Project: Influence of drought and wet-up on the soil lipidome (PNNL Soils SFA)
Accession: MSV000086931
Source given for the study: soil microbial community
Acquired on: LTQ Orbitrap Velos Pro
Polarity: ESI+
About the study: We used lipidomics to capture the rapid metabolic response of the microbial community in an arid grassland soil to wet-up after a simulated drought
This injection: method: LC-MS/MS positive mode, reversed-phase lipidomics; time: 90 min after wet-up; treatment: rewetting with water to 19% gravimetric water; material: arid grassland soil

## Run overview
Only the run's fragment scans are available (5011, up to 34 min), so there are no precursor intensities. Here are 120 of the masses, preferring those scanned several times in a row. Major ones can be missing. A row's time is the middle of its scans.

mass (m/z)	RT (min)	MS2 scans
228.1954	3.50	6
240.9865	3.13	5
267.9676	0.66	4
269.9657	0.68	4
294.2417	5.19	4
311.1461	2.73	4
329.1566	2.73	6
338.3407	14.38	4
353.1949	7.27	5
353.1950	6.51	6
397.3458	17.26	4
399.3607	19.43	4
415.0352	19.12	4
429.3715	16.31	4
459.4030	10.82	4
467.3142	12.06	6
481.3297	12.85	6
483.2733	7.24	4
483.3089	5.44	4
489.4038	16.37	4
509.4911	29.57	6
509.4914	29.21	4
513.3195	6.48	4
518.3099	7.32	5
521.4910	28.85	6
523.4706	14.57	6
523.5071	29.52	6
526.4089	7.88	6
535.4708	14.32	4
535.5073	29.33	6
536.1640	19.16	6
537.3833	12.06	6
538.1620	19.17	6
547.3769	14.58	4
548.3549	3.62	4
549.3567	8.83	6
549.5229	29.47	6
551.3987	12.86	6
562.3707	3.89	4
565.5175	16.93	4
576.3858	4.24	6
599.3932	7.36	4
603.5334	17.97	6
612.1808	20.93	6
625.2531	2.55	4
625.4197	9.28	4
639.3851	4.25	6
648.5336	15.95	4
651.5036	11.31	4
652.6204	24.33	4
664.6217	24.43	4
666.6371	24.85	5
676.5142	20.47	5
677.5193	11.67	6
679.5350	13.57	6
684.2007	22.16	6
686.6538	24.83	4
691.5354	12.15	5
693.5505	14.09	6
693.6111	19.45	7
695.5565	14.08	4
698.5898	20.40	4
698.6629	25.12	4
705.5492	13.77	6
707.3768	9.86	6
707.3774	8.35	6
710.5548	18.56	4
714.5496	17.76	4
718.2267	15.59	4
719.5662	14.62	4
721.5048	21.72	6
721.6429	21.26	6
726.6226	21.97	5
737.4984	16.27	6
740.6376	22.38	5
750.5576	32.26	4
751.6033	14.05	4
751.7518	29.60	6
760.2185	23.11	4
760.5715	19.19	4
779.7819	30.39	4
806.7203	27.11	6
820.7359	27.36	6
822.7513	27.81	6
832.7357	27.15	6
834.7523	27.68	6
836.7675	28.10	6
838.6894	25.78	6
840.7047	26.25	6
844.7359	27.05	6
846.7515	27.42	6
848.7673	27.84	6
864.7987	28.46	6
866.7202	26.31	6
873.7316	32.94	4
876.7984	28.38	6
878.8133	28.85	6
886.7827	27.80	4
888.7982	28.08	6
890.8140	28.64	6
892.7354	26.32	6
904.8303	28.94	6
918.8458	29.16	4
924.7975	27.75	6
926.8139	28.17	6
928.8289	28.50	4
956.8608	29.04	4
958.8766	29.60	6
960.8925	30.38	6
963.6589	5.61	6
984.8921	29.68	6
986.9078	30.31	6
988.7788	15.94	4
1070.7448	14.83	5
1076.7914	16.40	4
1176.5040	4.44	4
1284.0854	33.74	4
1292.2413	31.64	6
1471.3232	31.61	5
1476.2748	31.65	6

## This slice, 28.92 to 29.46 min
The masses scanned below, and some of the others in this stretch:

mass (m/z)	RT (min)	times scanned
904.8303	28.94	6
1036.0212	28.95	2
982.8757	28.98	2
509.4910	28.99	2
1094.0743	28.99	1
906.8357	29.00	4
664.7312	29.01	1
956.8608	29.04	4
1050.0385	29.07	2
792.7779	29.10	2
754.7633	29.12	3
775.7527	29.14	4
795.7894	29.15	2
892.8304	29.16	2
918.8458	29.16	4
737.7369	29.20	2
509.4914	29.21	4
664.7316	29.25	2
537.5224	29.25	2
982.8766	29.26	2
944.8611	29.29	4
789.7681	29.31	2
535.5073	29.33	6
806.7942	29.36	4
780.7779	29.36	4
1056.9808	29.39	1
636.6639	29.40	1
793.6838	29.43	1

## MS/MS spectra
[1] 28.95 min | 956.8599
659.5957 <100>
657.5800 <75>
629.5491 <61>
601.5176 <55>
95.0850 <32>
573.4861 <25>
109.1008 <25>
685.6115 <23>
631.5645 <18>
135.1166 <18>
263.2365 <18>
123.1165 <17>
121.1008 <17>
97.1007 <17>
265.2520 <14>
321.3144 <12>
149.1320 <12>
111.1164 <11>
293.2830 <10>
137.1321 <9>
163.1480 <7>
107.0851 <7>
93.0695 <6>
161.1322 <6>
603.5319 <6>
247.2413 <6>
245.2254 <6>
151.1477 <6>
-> Level 3: TG 58:4 | C61H110O6 | [M+NH4]+. Sum composition; the individual chains are not resolved.
Assigned peaks:
- 93.0695 = C7H9+
- 95.0850 = C7H11+
- 97.1007 = C7H13+
- 107.0851 = C8H11+
- 109.1008 = C8H13+
- 111.1164 = C8H15+
- 121.1008 = C9H13+
- 123.1165 = C9H15+
- 135.1166 = C10H15+
- 137.1321 = C10H17+
- 149.1320 = C11H17+
- 151.1477 = C11H19+
- 161.1322 = C12H17+
- 163.1480 = C12H19+
- 245.2254 = C18H29+
- 247.2413 = C18H31+
- 263.2365 = C18H31O+
- 265.2520 = C18H33O+
- 293.2830 = C20H37O+
- 321.3144 = C22H41O+
- 573.4861 = C37H65O4+
- 601.5176 = C39H69O4+
- 603.5319 = C39H71O4+
- 629.5491 = C41H73O4+
- 631.5645 = C41H75O4+
- 657.5800 = C43H77O4+
- 659.5957 = C43H79O4+
- 685.6115 = C45H81O4+

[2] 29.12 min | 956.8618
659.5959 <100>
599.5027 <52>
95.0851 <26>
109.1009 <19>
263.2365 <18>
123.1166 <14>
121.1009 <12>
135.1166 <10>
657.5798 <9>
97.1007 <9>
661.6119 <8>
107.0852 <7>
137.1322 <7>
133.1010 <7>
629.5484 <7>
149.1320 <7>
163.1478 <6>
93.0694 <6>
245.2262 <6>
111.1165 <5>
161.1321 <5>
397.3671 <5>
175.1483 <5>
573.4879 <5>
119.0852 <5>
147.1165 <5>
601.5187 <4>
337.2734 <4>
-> [M+NH4]+ of TG 58:4, C61H110O6 (rule-based lipid annotation).
Assigned peaks:
- 93.0694 = C7H9+
- 95.0851 = C7H11+
- 97.1007 = C7H13+
- 107.0852 = C8H11+
- 109.1009 = C8H13+
- 111.1165 = C8H15+
- 119.0852 = C9H11+
- 121.1009 = C9H13+
- 123.1166 = C9H15+
- 133.1010 = C10H13+
- 135.1166 = C10H15+
- 137.1322 = C10H17+
- 147.1165 = C11H15+
- 149.1320 = C11H17+
- 161.1321 = C12H17+
- 163.1478 = C12H19+
- 175.1483 = C13H19+
- 245.2262 = C18H29+
- 263.2365 = C18H31O+
- 337.2734 = C21H37O3+
- 397.3671 = C25H49O3+
- 573.4879 = C37H65O4+
- 599.5027 = C39H67O4+
- 601.5187 = C39H69O4+
- 629.5484 = C41H73O4+
- 657.5798 = C43H77O4+
- 659.5959 = C43H79O4+
- 661.6119 = C43H81O4+

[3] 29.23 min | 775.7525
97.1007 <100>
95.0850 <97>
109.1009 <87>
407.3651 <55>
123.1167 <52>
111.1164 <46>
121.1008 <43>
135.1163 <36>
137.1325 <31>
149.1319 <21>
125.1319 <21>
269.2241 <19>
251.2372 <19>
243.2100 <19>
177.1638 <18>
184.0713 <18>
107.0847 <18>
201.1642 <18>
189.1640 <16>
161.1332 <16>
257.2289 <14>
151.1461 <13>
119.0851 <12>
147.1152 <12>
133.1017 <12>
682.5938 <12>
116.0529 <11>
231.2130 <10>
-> Ion formula probably C51H99O4+. This ion alone may not settle the call.
Assigned peaks:
- 95.0850 = C7H11+
- 97.1007 = C7H13+
- 107.0847 = C8H11+
- 109.1009 = C8H13+
- 111.1164 = C8H15+
- 119.0851 = C9H11+
- 121.1008 = C9H13+
- 123.1167 = C9H15+
- 125.1319 = C9H17+
- 133.1017 = C10H13+
- 135.1163 = C10H15+
- 137.1325 = C10H17+
- 149.1319 = C11H17+
- 177.1638 = C13H21+
- 189.1640 = C14H21+
- 243.2100 = C18H27+
- 251.2372 = C17H31O+
- 407.3651 = C30H47+

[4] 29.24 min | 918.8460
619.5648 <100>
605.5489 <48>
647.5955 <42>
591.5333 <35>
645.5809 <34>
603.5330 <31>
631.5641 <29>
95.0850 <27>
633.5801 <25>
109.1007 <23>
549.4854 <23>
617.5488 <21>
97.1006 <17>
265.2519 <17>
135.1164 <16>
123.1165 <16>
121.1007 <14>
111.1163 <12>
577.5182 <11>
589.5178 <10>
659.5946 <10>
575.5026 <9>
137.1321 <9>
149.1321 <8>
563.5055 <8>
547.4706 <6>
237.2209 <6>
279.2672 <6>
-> Lipid: TG 55:2 (C58H108O6, [M+NH4]+). Sum composition; the individual chains are not resolved.
Assigned peaks:
- 95.0850 = C7H11+
- 97.1006 = C7H13+
- 109.1007 = C8H13+
- 111.1163 = C8H15+
- 121.1007 = C9H13+
- 123.1165 = C9H15+
- 135.1164 = C10H15+
- 137.1321 = C10H17+
- 149.1321 = C11H17+
- 237.2209 = C16H29O+
- 265.2519 = C18H33O+
- 279.2672 = C19H35O+
- 547.4706 = C35H63O4+
- 549.4854 = C35H65O4+
- 575.5026 = C37H67O4+
- 577.5182 = C37H69O4+
- 589.5178 = C38H69O4+
- 591.5333 = C38H71O4+
- 603.5330 = C39H71O4+
- 605.5489 = C39H73O4+
- 617.5488 = C40H73O4+
- 619.5648 = C40H75O4+
- 631.5641 = C41H75O4+
- 633.5801 = C41H77O4+
- 645.5809 = C42H77O4+
- 647.5955 = C42H79O4+
- 659.5946 = C43H79O4+

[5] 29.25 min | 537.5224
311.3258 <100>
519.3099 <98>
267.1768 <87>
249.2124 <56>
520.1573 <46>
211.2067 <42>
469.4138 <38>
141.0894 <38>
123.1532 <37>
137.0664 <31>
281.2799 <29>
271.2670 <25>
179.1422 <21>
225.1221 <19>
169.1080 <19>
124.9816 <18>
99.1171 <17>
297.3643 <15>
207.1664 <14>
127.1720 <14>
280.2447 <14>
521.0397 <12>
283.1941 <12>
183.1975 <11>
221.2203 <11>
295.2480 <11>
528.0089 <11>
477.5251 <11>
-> Small ions: 169.1080 C7H13N4O+, 99.1171 C7H15+. No formula scored well. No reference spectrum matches.

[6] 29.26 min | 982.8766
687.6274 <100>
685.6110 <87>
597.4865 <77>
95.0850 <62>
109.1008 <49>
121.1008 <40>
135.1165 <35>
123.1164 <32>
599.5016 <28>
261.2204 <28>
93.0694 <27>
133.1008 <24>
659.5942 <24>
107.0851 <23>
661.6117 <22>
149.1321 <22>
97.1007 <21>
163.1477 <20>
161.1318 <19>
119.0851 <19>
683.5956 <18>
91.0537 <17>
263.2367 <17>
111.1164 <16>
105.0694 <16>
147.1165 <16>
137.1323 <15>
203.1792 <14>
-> Level 3: TG 60:5 | C63H112O6 | [M+NH4]+. Sum composition; the individual chains are not resolved.
Assigned peaks:
- 91.0537 = C7H7+
- 93.0694 = C7H9+
- 95.0850 = C7H11+
- 97.1007 = C7H13+
- 105.0694 = C8H9+
- 107.0851 = C8H11+
- 109.1008 = C8H13+
- 111.1164 = C8H15+
- 119.0851 = C9H11+
- 121.1008 = C9H13+
- 123.1164 = C9H15+
- 133.1008 = C10H13+
- 135.1165 = C10H15+
- 137.1323 = C10H17+
- 147.1165 = C11H15+
- 149.1321 = C11H17+
- 161.1318 = C12H17+
- 163.1477 = C12H19+
- 203.1792 = C15H23+
- 261.2204 = C18H29O+
- 263.2367 = C18H31O+
- 597.4865 = C39H65O4+
- 599.5016 = C39H67O4+
- 659.5942 = C43H79O4+
- 661.6117 = C43H81O4+
- 683.5956 = C45H79O4+
- 685.6110 = C45H81O4+
- 687.6274 = C45H83O4+

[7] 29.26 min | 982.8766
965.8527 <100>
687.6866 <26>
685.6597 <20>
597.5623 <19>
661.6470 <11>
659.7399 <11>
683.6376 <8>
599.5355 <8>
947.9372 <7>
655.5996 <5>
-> Ion formula C63H116NO6+; adduct and structure open.
Assigned peaks:
- 599.5355 = C40H71O3+
- 655.5996 = C44H79O3+
- 659.7399 = C47H95+
- 661.6470 = C44H85O3+
- 965.8527 = C63H113O6+ (NH3 lost)

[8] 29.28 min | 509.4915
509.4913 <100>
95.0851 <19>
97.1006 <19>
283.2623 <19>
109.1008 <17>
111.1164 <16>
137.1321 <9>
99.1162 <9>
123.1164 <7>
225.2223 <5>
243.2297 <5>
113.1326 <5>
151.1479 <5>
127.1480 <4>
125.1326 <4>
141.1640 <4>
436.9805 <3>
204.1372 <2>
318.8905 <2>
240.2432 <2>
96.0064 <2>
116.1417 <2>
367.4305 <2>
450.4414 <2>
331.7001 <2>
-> Ion formula probably C33H65O3+. Possibly formed in the source.
Assigned peaks:
- 95.0851 = C7H11+
- 97.1006 = C7H13+
- 99.1162 = C7H15+
- 109.1008 = C8H13+
- 111.1164 = C8H15+
- 113.1326 = C8H17+
- 123.1164 = C9H15+
- 125.1326 = C9H17+
- 127.1480 = C9H19+
- 137.1321 = C10H17+
- 141.1640 = C10H21+
- 151.1479 = C11H19+
- 283.2623 = C18H35O2+
- 509.4913 = C33H65O3+ precursor

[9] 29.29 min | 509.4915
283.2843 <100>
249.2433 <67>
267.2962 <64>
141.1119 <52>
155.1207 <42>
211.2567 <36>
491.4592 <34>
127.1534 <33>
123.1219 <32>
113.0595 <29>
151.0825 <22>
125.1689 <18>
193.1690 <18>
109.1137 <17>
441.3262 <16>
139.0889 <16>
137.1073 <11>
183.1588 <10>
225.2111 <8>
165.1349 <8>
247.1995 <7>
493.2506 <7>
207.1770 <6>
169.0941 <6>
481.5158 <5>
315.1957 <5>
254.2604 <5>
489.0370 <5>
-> Ion formula probably C33H65O3+. A better scan would help confirm this. Much of the strong signal is not assigned to this ion.

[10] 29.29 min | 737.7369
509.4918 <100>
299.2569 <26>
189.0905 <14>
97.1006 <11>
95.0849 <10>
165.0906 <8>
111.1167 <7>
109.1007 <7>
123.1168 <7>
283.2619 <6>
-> Ion formula C48H97O4+; adduct and structure open.
Assigned peaks:
- 95.0849 = C7H11+
- 97.1006 = C7H13+
- 109.1007 = C8H13+
- 111.1167 = C8H15+
- 123.1168 = C9H15+
- 283.2619 = C18H35O2+
- 299.2569 = C18H35O3+
- 509.4918 = C33H65O3+

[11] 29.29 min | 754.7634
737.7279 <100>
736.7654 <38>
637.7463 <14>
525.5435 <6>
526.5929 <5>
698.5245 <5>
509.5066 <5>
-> Ion formula probably C48H100NO4+.

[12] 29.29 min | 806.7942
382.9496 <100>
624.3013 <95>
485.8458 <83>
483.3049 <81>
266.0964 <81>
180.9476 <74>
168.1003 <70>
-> Ion formula probably C52H104NO4+. A better scan would help confirm this.

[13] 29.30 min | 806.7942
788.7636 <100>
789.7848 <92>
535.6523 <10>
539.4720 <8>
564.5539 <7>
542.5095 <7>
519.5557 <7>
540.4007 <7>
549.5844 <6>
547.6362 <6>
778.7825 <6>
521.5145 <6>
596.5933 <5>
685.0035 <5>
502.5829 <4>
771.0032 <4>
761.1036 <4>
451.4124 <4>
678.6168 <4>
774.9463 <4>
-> Ion formula probably C52H104NO4+. A better scan would help confirm this.

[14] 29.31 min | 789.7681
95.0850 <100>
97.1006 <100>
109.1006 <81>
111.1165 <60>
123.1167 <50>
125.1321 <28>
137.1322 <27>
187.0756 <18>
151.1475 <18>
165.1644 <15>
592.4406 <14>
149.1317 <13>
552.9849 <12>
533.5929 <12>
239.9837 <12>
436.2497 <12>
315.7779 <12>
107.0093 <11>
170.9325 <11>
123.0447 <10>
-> Ion formula probably C52H101O4+. This ion alone may not settle the call.
Assigned peaks:
- 95.0850 = C7H11+
- 97.1006 = C7H13+
- 109.1006 = C8H13+
- 111.1165 = C8H15+
- 123.1167 = C9H15+
- 125.1321 = C9H17+
- 137.1322 = C10H17+
- 149.1317 = C11H17+
- 151.1475 = C11H19+

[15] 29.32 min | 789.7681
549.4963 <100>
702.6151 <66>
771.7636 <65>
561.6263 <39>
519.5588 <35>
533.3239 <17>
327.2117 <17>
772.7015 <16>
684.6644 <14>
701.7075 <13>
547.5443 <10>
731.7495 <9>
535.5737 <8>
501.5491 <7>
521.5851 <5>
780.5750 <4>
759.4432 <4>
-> Ion formula probably C52H101O4+. This ion alone may not settle the call.

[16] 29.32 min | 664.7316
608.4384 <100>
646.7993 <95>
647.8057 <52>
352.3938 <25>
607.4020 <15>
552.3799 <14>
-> Likely inorganic or metal-containing ion. A better scan would help confirm this.

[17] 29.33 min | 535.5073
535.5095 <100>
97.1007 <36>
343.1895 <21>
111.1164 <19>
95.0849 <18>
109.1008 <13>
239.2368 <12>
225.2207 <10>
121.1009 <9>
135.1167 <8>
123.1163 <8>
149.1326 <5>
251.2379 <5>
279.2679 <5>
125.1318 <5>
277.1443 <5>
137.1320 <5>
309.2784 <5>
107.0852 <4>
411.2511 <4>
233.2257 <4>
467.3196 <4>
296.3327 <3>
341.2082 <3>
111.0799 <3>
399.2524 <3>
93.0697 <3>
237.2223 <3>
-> Small ions: 149.1326 C11H17+, 137.1320 C10H17+, 135.1167 C10H15+, 125.1318 C9H17+, 123.1163 C9H15+, 121.1009 C9H13+, 111.1164 C8H15+, 111.0799 C7H11O+, 109.1008 C8H13+, 107.0852 C8H11+, 97.1007 C7H13+, 95.0849 C7H11+, 93.0697 C7H9+. No formula scored well. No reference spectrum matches.

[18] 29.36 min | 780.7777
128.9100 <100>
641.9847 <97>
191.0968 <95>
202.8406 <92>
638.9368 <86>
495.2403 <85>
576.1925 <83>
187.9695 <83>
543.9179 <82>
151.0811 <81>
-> Ion formula probably C50H102NO4+. A better scan would help confirm this.

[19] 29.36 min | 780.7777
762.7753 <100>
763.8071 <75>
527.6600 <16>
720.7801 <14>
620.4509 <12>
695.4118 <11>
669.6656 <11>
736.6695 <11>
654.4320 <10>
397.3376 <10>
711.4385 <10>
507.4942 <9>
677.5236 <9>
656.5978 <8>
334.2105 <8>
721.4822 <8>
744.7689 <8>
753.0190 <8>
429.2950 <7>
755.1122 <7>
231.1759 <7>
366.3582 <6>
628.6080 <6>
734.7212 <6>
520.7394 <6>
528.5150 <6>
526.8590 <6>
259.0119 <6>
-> Ion formula probably C50H102NO4+.

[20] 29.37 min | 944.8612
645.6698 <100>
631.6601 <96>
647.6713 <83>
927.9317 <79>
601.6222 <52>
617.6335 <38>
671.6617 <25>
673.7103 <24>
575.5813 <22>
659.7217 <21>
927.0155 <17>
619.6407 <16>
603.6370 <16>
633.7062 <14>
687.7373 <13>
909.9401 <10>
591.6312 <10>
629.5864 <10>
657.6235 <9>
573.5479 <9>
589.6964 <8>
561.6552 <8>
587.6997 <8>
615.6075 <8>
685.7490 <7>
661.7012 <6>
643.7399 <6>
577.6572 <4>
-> Ion formula probably C60H114NO6+.

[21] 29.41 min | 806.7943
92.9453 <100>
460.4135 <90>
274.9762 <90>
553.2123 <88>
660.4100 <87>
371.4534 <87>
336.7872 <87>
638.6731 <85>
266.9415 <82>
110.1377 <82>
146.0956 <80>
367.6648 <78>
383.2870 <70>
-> Ion formula probably C52H104NO4+. A better scan would help confirm this.

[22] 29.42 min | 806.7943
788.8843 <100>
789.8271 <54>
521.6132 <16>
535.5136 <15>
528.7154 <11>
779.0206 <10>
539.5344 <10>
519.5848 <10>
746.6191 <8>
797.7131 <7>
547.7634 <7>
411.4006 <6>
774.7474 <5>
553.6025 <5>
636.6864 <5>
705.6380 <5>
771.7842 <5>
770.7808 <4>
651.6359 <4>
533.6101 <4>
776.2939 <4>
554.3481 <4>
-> Ion formula probably C52H104NO4+. A better scan would help confirm this.

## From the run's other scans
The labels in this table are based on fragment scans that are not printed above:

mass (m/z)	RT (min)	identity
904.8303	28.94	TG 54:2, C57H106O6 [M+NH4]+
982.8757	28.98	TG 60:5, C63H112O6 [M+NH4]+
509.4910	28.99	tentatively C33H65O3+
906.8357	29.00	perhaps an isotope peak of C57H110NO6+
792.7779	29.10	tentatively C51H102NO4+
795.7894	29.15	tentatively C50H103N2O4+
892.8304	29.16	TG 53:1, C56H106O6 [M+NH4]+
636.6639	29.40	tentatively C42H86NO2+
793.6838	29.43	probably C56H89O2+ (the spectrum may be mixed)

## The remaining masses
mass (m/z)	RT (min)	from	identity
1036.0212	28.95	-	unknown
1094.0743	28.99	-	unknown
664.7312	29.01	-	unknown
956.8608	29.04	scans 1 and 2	TG 58:4, C61H110O6 [M+NH4]+
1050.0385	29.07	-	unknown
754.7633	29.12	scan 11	tentatively C48H100NO4+
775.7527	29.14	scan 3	tentatively C51H99O4+
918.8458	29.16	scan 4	TG 55:2, C58H108O6 [M+NH4]+
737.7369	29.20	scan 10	C48H97O4+
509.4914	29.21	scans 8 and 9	tentatively C33H65O3+
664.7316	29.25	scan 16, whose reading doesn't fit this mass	unknown
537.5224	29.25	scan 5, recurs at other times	unknown (perhaps background, or a peak's tail)
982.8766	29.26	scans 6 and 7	TG 60:5, C63H112O6 [M+NH4]+
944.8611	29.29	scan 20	tentatively C60H114NO6+
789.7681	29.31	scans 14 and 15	tentatively C52H101O4+
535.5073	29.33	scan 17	unknown
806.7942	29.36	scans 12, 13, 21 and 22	tentatively C52H104NO4+
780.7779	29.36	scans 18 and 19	tentatively C50H102NO4+
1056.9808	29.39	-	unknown